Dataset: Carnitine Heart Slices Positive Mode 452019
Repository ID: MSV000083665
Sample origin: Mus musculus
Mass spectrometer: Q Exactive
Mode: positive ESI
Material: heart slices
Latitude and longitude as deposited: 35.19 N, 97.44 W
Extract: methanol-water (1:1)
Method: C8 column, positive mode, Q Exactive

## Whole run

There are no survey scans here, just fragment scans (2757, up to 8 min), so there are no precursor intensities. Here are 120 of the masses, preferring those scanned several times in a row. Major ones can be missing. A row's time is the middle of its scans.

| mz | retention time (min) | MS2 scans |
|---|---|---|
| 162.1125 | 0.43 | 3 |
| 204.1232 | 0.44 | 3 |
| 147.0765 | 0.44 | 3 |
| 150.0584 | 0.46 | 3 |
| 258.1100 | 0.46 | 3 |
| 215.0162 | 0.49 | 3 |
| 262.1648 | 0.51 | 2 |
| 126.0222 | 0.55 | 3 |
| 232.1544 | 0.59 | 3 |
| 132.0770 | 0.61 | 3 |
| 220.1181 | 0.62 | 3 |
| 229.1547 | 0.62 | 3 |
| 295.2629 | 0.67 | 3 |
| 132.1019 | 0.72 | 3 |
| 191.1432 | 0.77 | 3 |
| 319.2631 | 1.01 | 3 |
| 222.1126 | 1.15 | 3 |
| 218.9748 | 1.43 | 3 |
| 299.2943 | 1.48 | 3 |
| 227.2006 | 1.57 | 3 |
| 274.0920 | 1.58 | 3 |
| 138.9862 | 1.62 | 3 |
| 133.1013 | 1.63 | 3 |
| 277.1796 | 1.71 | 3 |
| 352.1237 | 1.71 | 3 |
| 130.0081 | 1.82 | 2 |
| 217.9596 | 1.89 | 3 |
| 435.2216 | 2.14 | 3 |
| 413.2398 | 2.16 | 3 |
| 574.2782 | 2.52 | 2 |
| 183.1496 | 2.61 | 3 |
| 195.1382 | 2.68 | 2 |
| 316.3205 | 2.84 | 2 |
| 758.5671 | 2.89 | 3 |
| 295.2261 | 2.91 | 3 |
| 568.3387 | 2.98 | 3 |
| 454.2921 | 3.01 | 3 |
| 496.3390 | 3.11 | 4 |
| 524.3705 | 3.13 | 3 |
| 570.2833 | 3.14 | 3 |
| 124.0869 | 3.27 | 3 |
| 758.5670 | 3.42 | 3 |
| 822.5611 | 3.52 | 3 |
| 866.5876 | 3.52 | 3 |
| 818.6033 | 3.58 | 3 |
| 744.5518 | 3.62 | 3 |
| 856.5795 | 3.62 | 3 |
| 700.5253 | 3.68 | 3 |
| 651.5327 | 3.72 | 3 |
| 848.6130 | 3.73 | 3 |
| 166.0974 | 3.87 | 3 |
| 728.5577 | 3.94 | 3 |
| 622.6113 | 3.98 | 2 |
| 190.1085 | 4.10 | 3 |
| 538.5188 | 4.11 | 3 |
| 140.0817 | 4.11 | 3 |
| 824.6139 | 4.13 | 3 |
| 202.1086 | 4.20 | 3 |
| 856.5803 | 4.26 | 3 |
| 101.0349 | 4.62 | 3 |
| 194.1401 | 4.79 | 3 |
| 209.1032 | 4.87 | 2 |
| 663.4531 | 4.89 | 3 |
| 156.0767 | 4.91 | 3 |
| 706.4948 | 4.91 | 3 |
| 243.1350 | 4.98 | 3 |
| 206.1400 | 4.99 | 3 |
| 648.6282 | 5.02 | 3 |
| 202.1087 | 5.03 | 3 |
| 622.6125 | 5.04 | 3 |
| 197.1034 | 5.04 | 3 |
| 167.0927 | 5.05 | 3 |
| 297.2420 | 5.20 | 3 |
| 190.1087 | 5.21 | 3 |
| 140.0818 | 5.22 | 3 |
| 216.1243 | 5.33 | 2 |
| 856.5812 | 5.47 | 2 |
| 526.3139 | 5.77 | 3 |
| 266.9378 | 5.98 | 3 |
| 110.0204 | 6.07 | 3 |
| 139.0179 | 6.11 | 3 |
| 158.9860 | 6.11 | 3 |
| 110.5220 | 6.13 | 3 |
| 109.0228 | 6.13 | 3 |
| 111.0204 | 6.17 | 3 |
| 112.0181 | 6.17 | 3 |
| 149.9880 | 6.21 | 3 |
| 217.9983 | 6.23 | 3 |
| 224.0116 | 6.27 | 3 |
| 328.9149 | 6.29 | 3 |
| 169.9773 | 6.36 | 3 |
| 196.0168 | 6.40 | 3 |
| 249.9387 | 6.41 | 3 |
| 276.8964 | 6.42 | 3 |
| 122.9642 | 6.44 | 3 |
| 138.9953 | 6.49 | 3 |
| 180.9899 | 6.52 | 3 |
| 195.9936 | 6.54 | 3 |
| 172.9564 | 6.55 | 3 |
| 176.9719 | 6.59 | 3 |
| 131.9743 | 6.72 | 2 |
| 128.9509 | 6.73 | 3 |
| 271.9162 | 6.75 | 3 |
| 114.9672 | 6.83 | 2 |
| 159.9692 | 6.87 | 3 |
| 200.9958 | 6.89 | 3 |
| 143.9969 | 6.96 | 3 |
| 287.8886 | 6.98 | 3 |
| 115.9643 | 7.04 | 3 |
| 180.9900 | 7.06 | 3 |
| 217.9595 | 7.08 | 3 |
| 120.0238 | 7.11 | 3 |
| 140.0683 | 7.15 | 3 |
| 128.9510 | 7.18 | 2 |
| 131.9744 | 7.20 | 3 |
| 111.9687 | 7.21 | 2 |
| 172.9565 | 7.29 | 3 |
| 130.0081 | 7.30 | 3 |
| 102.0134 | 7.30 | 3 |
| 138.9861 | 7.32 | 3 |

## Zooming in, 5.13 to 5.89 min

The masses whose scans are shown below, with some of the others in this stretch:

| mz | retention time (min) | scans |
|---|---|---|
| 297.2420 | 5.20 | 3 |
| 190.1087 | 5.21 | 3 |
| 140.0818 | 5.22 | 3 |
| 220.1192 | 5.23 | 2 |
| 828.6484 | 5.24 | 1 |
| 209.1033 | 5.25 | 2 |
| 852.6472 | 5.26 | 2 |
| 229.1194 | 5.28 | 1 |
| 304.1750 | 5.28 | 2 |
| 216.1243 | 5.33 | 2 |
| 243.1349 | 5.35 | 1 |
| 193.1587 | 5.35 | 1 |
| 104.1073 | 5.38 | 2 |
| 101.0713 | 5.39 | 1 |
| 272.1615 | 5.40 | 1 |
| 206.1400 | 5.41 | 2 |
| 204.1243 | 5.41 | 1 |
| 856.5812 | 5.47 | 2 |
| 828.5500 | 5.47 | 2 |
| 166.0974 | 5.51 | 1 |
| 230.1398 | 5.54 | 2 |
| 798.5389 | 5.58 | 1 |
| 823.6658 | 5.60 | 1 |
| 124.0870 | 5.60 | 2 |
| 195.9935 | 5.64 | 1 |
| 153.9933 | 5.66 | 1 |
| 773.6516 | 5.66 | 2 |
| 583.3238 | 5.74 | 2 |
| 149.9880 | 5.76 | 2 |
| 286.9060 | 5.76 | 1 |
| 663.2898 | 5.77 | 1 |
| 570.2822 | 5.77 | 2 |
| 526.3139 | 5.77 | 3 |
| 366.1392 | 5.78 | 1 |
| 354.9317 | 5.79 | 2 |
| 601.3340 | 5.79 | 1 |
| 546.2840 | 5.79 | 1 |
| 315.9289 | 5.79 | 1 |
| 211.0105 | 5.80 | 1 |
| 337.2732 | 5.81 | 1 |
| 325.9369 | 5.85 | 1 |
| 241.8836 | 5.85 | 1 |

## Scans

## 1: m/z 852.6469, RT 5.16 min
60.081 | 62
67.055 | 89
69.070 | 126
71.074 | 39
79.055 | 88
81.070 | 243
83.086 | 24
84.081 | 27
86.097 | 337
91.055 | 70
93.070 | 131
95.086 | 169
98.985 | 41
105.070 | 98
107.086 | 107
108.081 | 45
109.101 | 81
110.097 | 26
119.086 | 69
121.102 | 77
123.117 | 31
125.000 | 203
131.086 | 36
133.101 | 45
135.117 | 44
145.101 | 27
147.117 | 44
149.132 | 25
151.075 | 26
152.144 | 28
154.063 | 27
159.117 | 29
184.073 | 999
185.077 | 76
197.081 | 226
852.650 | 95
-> Formula only (level 4): ion C49H91NO8P+; adduct uncertain.
Peak assignments:
  60.081 = C3H10N+
  67.055 = C5H7+
  69.070 = C5H9+
  79.055 = C6H7+
  81.070 = C6H9+
  86.097 = C5H12N+
  91.055 = C7H7+
  93.070 = C7H9+
  95.086 = C7H11+
  98.985 = H4O4P+
  105.070 = C8H9+
  107.086 = C8H11+
  108.081 = C7H10N+
  109.101 = C8H13+
  119.086 = C9H11+
  121.102 = C9H13+
  125.000 = C2H6O4P+
  133.101 = C10H13+
  135.117 = C10H15+
  147.117 = C11H15+
  184.073 = C5H15NO4P+
  197.081 = C10H13O4+
  852.650 = precursor

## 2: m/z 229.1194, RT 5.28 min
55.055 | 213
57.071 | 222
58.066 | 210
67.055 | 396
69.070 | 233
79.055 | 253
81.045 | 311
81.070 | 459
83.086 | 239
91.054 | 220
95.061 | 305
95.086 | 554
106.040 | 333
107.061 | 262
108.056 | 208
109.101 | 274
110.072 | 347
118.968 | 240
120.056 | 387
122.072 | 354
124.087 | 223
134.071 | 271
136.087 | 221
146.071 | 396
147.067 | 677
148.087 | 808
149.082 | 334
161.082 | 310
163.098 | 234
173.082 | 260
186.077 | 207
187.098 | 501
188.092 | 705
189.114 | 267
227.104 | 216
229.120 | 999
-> Ion formula C13H18NaO2+; adduct and structure open. Another ion of the same compound would help confirm this. Confidence 0.93.
Peak assignments:
  55.055 = C4H7+ (C9H11NaO2 lost)
  57.071 = C4H9+ (C9H9NaO2 lost)
  67.055 = C5H7+ (C8H11NaO2 lost)
  69.070 = C5H9+ (C8H9NaO2 lost)
  79.055 = C6H7+ (C7H11NaO2 lost)
  81.070 = C6H9+ (C7H9NaO2 lost)
  83.086 = C6H11+ (C7H7NaO2 lost)
  91.054 = C7H7+ (C6H11NaO2 lost)
  95.086 = C7H11+ (C6H7NaO2 lost)
  109.101 = C8H13+ (C5H5NaO2 lost)
  229.120 = precursor

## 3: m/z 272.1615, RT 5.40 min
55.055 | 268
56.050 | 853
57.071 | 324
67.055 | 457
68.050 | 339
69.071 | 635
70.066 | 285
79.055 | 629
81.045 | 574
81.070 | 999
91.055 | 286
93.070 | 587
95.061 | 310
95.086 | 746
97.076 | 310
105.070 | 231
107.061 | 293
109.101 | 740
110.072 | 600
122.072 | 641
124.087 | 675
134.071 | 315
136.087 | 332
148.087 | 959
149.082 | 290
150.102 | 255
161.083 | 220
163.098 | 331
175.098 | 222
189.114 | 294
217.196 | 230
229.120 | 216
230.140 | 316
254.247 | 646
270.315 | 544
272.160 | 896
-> By mass alone: 161.083 C8H9N4+, 150.102 C8H12N3+, 136.087 C7H10N3+, 124.087 C6H10N3+, 122.072 C6H8N3+, 110.072 C5H8N3+, 109.101 C8H13+, 107.061 C6H7N2+, 105.070 C8H9+, 97.076 C5H9N2+, 95.086 C7H11+, 95.061 C5H7N2+, 93.070 C7H9+, 91.055 C7H7+, 81.070 C6H9+, 81.045 C4H5N2+, 79.055 C6H7+, 70.066 C4H8N+, 69.071 C5H9+, 68.050 C4H6N+, 67.055 C5H7+, 57.071 C4H9+, 56.050 C3H6N+, 55.055 C4H7+. Possible markers: 110.072 (histidine immonium), 91.055 (benzyl or tropylium), 70.066 (proline immonium). Tentative formulas, best first: C13H18N7+, score 0.10.

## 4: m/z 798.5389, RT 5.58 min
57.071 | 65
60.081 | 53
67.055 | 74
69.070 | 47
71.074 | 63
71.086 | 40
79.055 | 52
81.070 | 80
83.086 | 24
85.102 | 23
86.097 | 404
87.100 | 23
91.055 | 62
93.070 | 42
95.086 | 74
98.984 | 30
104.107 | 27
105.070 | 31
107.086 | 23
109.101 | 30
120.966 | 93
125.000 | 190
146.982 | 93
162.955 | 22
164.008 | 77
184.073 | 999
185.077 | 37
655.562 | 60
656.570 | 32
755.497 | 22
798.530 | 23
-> Ion formula C45H78NNaO7P+; adduct and structure open. Confidence 0.91. Class: Glycerophospholipids. Another ion of the same compound would help confirm this.
Peak assignments:
  57.071 = C4H9+
  60.081 = C3H10N+
  67.055 = C5H7+
  69.070 = C5H9+
  71.086 = C5H11+
  79.055 = C6H7+
  81.070 = C6H9+
  86.097 = C5H12N+
  91.055 = C7H7+
  93.070 = C7H9+
  95.086 = C7H11+
  146.982 = C2H5NaO4P+
  164.008 = C2H8NNaO4P+

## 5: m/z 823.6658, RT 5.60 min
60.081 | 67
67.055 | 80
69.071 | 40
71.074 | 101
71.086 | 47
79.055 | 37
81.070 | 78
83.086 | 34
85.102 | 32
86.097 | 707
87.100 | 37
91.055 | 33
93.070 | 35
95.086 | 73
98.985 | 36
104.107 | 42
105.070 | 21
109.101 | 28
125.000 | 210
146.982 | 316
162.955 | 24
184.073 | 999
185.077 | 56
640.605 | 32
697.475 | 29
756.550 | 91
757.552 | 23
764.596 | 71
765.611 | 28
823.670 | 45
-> Ion formula probably C46H93N2NaO6P+. Confidence 0.58.
Peak assignments:
  60.081 = C3H10N+
  67.055 = C5H7+
  71.086 = C5H11+
  81.070 = C6H9+
  86.097 = C5H12N+
  95.086 = C7H11+
  104.107 = C5H14NO+
  146.982 = C2H5NaO4P+
  764.596 = C43H84NNaO6P+ (C3H9N lost)
  823.670 = precursor

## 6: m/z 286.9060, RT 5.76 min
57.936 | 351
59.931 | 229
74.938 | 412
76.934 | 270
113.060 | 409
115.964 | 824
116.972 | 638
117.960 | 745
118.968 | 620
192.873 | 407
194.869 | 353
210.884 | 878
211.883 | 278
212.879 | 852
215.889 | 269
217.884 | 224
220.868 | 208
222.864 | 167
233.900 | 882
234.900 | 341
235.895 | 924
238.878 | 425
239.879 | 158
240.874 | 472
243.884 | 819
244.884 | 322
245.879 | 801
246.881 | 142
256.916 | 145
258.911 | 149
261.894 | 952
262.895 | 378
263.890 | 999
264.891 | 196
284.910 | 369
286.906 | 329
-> Likely inorganic or metal-containing ion. Confidence 0.80.

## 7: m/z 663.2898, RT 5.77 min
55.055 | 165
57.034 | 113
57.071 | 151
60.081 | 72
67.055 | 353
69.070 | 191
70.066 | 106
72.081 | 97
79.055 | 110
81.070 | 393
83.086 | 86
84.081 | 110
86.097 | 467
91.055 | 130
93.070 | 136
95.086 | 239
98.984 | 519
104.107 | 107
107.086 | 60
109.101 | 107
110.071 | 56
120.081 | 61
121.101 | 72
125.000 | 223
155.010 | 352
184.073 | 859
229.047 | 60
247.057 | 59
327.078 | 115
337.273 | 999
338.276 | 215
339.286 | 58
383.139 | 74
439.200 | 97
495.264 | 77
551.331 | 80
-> By mass alone: 121.101 C9H13+, 120.081 C8H10N+, 110.071 C5H8N3+, 109.101 C8H13+, 107.086 C8H11+, 104.107 C5H14NO+, 95.086 C7H11+, 93.070 C7H9+, 91.055 C7H7+, 86.097 C5H12N+, 84.081 C5H10N+, 83.086 C6H11+, 81.070 C6H9+, 79.055 C6H7+, 72.081 C4H10N+, 70.066 C4H8N+, 69.070 C5H9+, 67.055 C5H7+, 60.081 C3H10N+, 57.071 C4H9+, 57.034 C3H5O+, 55.055 C4H7+.

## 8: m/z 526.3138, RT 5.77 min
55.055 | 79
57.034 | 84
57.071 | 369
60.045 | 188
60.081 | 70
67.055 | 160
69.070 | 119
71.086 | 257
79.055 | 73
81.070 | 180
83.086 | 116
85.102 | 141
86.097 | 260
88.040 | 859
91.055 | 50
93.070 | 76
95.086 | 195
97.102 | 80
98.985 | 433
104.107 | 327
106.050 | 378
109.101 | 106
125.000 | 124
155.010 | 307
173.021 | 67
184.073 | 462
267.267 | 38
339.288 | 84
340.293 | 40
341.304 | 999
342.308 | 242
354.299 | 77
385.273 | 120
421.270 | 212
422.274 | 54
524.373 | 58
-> Tentatively the lipid LPS 18:0 (C24H48NO9P, [M+H]+). Confidence 0.57.
Peak assignments:
  55.055 = C4H7+
  57.034 = C3H5O+
  57.071 = C4H9+
  60.045 = C2H6NO+
  60.081 = C3H10N+
  67.055 = C5H7+
  69.070 = C5H9+
  71.086 = C5H11+
  79.055 = C6H7+
  81.070 = C6H9+
  83.086 = C6H11+
  85.102 = C6H13+
  86.097 = C5H12N+
  88.040 = C3H6NO2+
  91.055 = C7H7+
  93.070 = C7H9+
  95.086 = C7H11+
  97.102 = C7H13+
  98.985 = H4O4P+
  104.107 = C5H14NO+
  106.050 = C3H8NO3+
  109.101 = C8H13+
  125.000 = C2H6O4P+
  155.010 = C3H8O5P+
  173.021 = C3H10O6P+
  184.073 = C5H15NO4P+
  341.304 = C21H41O3+ (C3H8NO6P lost)
  385.273 = C18H42O6P+ (C6H7NO3 lost)

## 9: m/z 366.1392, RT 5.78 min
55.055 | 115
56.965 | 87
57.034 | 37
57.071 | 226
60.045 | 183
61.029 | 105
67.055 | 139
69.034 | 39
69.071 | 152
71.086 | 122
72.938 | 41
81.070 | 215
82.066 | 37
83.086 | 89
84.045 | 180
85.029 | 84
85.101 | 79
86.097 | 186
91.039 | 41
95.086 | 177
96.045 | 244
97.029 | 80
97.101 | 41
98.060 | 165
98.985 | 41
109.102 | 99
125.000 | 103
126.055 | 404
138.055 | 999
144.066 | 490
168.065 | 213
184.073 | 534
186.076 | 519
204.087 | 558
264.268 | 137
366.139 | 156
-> Precursor loses C6H10O5 to 204.087, C6H12O6 to 186.076. By mass alone: 144.066 C6H10NO3+, 109.102 C8H13+, 98.060 C5H8NO+, 97.029 C5H5O2+, 96.045 C5H6NO+, 95.086 C7H11+, 86.097 C5H12N+, 85.101 C6H13+, 85.029 C4H5O2+, 84.045 C4H6NO+, 83.086 C6H11+, 81.070 C6H9+, 71.086 C5H11+, 69.071 C5H9+, 67.055 C5H7+, 61.029 C2H5O2+, 60.045 C2H6NO+, 57.071 C4H9+, 55.055 C4H7+. Possible markers: 84.045 (glutamate or glutamine fragment).

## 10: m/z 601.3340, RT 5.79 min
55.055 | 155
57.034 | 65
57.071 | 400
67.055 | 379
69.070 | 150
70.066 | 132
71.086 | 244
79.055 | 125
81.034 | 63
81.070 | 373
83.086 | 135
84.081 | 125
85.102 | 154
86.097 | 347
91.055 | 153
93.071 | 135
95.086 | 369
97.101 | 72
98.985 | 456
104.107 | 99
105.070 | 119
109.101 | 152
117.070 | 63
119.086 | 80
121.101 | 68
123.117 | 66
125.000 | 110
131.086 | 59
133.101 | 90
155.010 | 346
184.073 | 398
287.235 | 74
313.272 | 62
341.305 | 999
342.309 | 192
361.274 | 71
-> By mass alone: 133.101 C10H13+, 131.086 C10H11+, 123.117 C9H15+, 121.101 C9H13+, 119.086 C9H11+, 117.070 C9H9+, 109.101 C8H13+, 105.070 C8H9+, 104.107 C5H14NO+, 97.101 C7H13+, 95.086 C7H11+, 93.071 C7H9+, 91.055 C7H7+, 86.097 C5H12N+, 85.102 C6H13+, 84.081 C5H10N+, 83.086 C6H11+, 81.070 C6H9+, 81.034 C5H5O+, 79.055 C6H7+, 71.086 C5H11+, 70.066 C4H8N+, 69.070 C5H9+, 67.055 C5H7+, 57.071 C4H9+, 57.034 C3H5O+, 55.055 C4H7+. Possible markers: 91.055 (benzyl or tropylium).

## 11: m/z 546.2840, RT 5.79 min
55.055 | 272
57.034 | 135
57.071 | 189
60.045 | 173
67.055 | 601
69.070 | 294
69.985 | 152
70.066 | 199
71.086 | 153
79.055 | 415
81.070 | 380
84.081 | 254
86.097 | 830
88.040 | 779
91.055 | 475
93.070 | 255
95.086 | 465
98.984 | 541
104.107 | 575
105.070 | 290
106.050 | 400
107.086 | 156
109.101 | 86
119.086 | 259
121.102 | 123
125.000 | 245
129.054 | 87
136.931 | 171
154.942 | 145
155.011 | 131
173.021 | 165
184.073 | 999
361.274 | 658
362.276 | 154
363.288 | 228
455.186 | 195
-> Tentatively the lipid LPS 20:4 (C26H44NO9P, [M+H]+). Confidence 0.60.
Peak assignments:
  55.055 = C4H7+
  57.034 = C3H5O+
  57.071 = C4H9+
  60.045 = C2H6NO+
  67.055 = C5H7+
  69.070 = C5H9+
  70.066 = C4H8N+
  71.086 = C5H11+
  79.055 = C6H7+
  81.070 = C6H9+
  84.081 = C5H10N+
  86.097 = C5H12N+
  88.040 = C3H6NO2+
  91.055 = C7H7+
  93.070 = C7H9+
  95.086 = C7H11+
  98.984 = H4O4P+
  104.107 = C5H14NO+
  105.070 = C8H9+
  106.050 = C3H8NO3+
  107.086 = C8H11+
  109.101 = C8H13+
  119.086 = C9H11+
  121.102 = C9H13+
  125.000 = C2H6O4P+
  129.054 = C6H9O3+
  155.011 = C3H8O5P+
  173.021 = C3H10O6P+
  184.073 = C5H15NO4P+
  361.274 = C23H37O3+ (C3H8NO6P lost)

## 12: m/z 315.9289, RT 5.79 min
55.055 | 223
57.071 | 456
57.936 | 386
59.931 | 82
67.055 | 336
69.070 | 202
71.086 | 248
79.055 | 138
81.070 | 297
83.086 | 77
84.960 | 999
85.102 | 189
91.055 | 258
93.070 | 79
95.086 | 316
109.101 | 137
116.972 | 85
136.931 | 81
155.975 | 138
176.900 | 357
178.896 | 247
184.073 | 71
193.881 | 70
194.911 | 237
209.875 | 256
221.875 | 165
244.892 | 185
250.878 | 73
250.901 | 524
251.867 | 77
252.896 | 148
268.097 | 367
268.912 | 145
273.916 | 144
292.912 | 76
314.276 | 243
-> Likely inorganic or metal-containing ion. Confidence 0.80.

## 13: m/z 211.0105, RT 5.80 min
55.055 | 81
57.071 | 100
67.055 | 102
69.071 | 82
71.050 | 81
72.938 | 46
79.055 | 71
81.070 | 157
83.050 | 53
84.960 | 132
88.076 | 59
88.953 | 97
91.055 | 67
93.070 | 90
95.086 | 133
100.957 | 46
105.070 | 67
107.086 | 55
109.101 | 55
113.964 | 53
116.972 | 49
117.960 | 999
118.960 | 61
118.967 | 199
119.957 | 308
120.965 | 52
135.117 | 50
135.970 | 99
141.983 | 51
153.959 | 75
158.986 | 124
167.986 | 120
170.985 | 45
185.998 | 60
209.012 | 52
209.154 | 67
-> Likely inorganic or metal-containing ion. Confidence 0.80.

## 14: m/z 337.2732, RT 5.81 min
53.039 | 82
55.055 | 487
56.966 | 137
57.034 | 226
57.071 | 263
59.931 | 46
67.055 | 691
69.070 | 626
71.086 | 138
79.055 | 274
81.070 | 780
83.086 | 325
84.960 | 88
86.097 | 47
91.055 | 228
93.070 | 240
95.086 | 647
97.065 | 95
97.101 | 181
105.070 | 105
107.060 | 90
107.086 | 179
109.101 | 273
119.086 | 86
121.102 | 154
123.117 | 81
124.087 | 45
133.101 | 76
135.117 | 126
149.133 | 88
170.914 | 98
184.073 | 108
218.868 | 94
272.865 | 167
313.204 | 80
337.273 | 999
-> Tentatively the lipid MG 18:2 (C21H38O4, [M+H-H2O]+). Confidence 0.60.
Peak assignments:
  53.039 = C4H5+
  55.055 = C4H7+
  57.034 = C3H5O+
  57.071 = C4H9+
  67.055 = C5H7+
  69.070 = C5H9+
  71.086 = C5H11+
  79.055 = C6H7+
  81.070 = C6H9+
  83.086 = C6H11+
  91.055 = C7H7+
  93.070 = C7H9+
  95.086 = C7H11+
  97.065 = C6H9O+
  97.101 = C7H13+
  105.070 = C8H9+
  107.086 = C8H11+
  109.101 = C8H13+
  119.086 = C9H11+
  121.102 = C9H13+
  123.117 = C9H15+
  133.101 = C10H13+
  135.117 = C10H15+
  149.133 = C11H17+ (C10H20O3 lost)
  337.273 = precursor

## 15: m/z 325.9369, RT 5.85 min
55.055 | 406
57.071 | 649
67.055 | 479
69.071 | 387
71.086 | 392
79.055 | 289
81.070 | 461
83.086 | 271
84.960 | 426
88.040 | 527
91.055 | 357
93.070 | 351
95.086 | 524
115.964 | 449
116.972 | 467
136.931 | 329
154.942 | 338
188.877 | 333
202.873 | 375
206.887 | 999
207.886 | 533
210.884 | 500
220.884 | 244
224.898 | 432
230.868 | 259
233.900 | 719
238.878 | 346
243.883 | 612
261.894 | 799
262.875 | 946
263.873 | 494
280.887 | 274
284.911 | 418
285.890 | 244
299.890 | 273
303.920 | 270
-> Likely inorganic or metal-containing ion. Confidence 0.80.

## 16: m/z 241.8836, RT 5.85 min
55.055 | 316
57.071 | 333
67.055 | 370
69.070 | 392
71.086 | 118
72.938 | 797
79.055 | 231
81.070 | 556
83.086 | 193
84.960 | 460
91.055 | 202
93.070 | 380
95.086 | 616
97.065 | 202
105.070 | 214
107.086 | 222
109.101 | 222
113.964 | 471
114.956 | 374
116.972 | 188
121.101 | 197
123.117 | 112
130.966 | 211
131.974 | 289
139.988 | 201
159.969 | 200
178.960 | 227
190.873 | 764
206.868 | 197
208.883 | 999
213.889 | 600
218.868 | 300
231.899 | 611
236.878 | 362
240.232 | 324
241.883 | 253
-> Precursor loses CO to 213.889.

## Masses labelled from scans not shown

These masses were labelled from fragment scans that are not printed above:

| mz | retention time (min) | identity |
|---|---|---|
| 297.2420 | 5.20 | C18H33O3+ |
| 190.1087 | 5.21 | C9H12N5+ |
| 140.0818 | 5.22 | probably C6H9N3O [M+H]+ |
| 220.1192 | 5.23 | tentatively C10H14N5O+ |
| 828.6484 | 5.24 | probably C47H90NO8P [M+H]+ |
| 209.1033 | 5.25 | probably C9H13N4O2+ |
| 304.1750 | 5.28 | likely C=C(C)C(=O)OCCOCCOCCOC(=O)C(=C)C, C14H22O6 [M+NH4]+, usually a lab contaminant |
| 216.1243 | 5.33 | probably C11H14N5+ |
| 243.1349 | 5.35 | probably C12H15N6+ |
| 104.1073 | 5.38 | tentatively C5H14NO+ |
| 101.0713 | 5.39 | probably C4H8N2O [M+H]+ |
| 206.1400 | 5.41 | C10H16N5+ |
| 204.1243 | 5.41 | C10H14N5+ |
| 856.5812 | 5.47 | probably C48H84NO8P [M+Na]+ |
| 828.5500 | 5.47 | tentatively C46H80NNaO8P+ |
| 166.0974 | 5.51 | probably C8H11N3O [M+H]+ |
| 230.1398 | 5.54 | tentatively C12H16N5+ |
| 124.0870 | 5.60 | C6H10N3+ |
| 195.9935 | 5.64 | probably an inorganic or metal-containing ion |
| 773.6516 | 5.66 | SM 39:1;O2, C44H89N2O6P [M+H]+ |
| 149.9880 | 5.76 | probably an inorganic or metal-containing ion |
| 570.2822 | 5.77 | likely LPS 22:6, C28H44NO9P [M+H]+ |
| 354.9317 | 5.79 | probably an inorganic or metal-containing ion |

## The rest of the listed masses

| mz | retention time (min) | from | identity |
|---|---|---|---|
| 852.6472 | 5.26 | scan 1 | C49H91NO8P+ |
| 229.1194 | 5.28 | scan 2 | probably C13H18NaO2+ |
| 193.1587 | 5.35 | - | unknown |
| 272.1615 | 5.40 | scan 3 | unknown |
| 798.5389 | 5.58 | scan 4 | probably C45H78NNaO7P+ |
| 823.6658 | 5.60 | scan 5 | tentatively C46H93N2NaO6P+ |
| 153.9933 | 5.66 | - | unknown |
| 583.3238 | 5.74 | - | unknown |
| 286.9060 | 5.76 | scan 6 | probably an inorganic or metal-containing ion |
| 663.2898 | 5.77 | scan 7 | unknown |
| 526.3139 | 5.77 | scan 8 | tentatively LPS 18:0, C24H48NO9P [M+H]+ |
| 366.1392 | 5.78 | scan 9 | unknown |
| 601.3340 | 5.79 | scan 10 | unknown |
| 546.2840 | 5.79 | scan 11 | tentatively LPS 20:4, C26H44NO9P [M+H]+ |
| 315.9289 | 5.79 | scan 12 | probably an inorganic or metal-containing ion |
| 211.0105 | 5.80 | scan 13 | probably an inorganic or metal-containing ion |
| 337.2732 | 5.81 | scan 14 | tentatively MG 18:2, C21H38O4 [M+H-H2O]+ |
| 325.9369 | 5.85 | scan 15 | probably an inorganic or metal-containing ion |
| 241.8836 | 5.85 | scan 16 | unknown |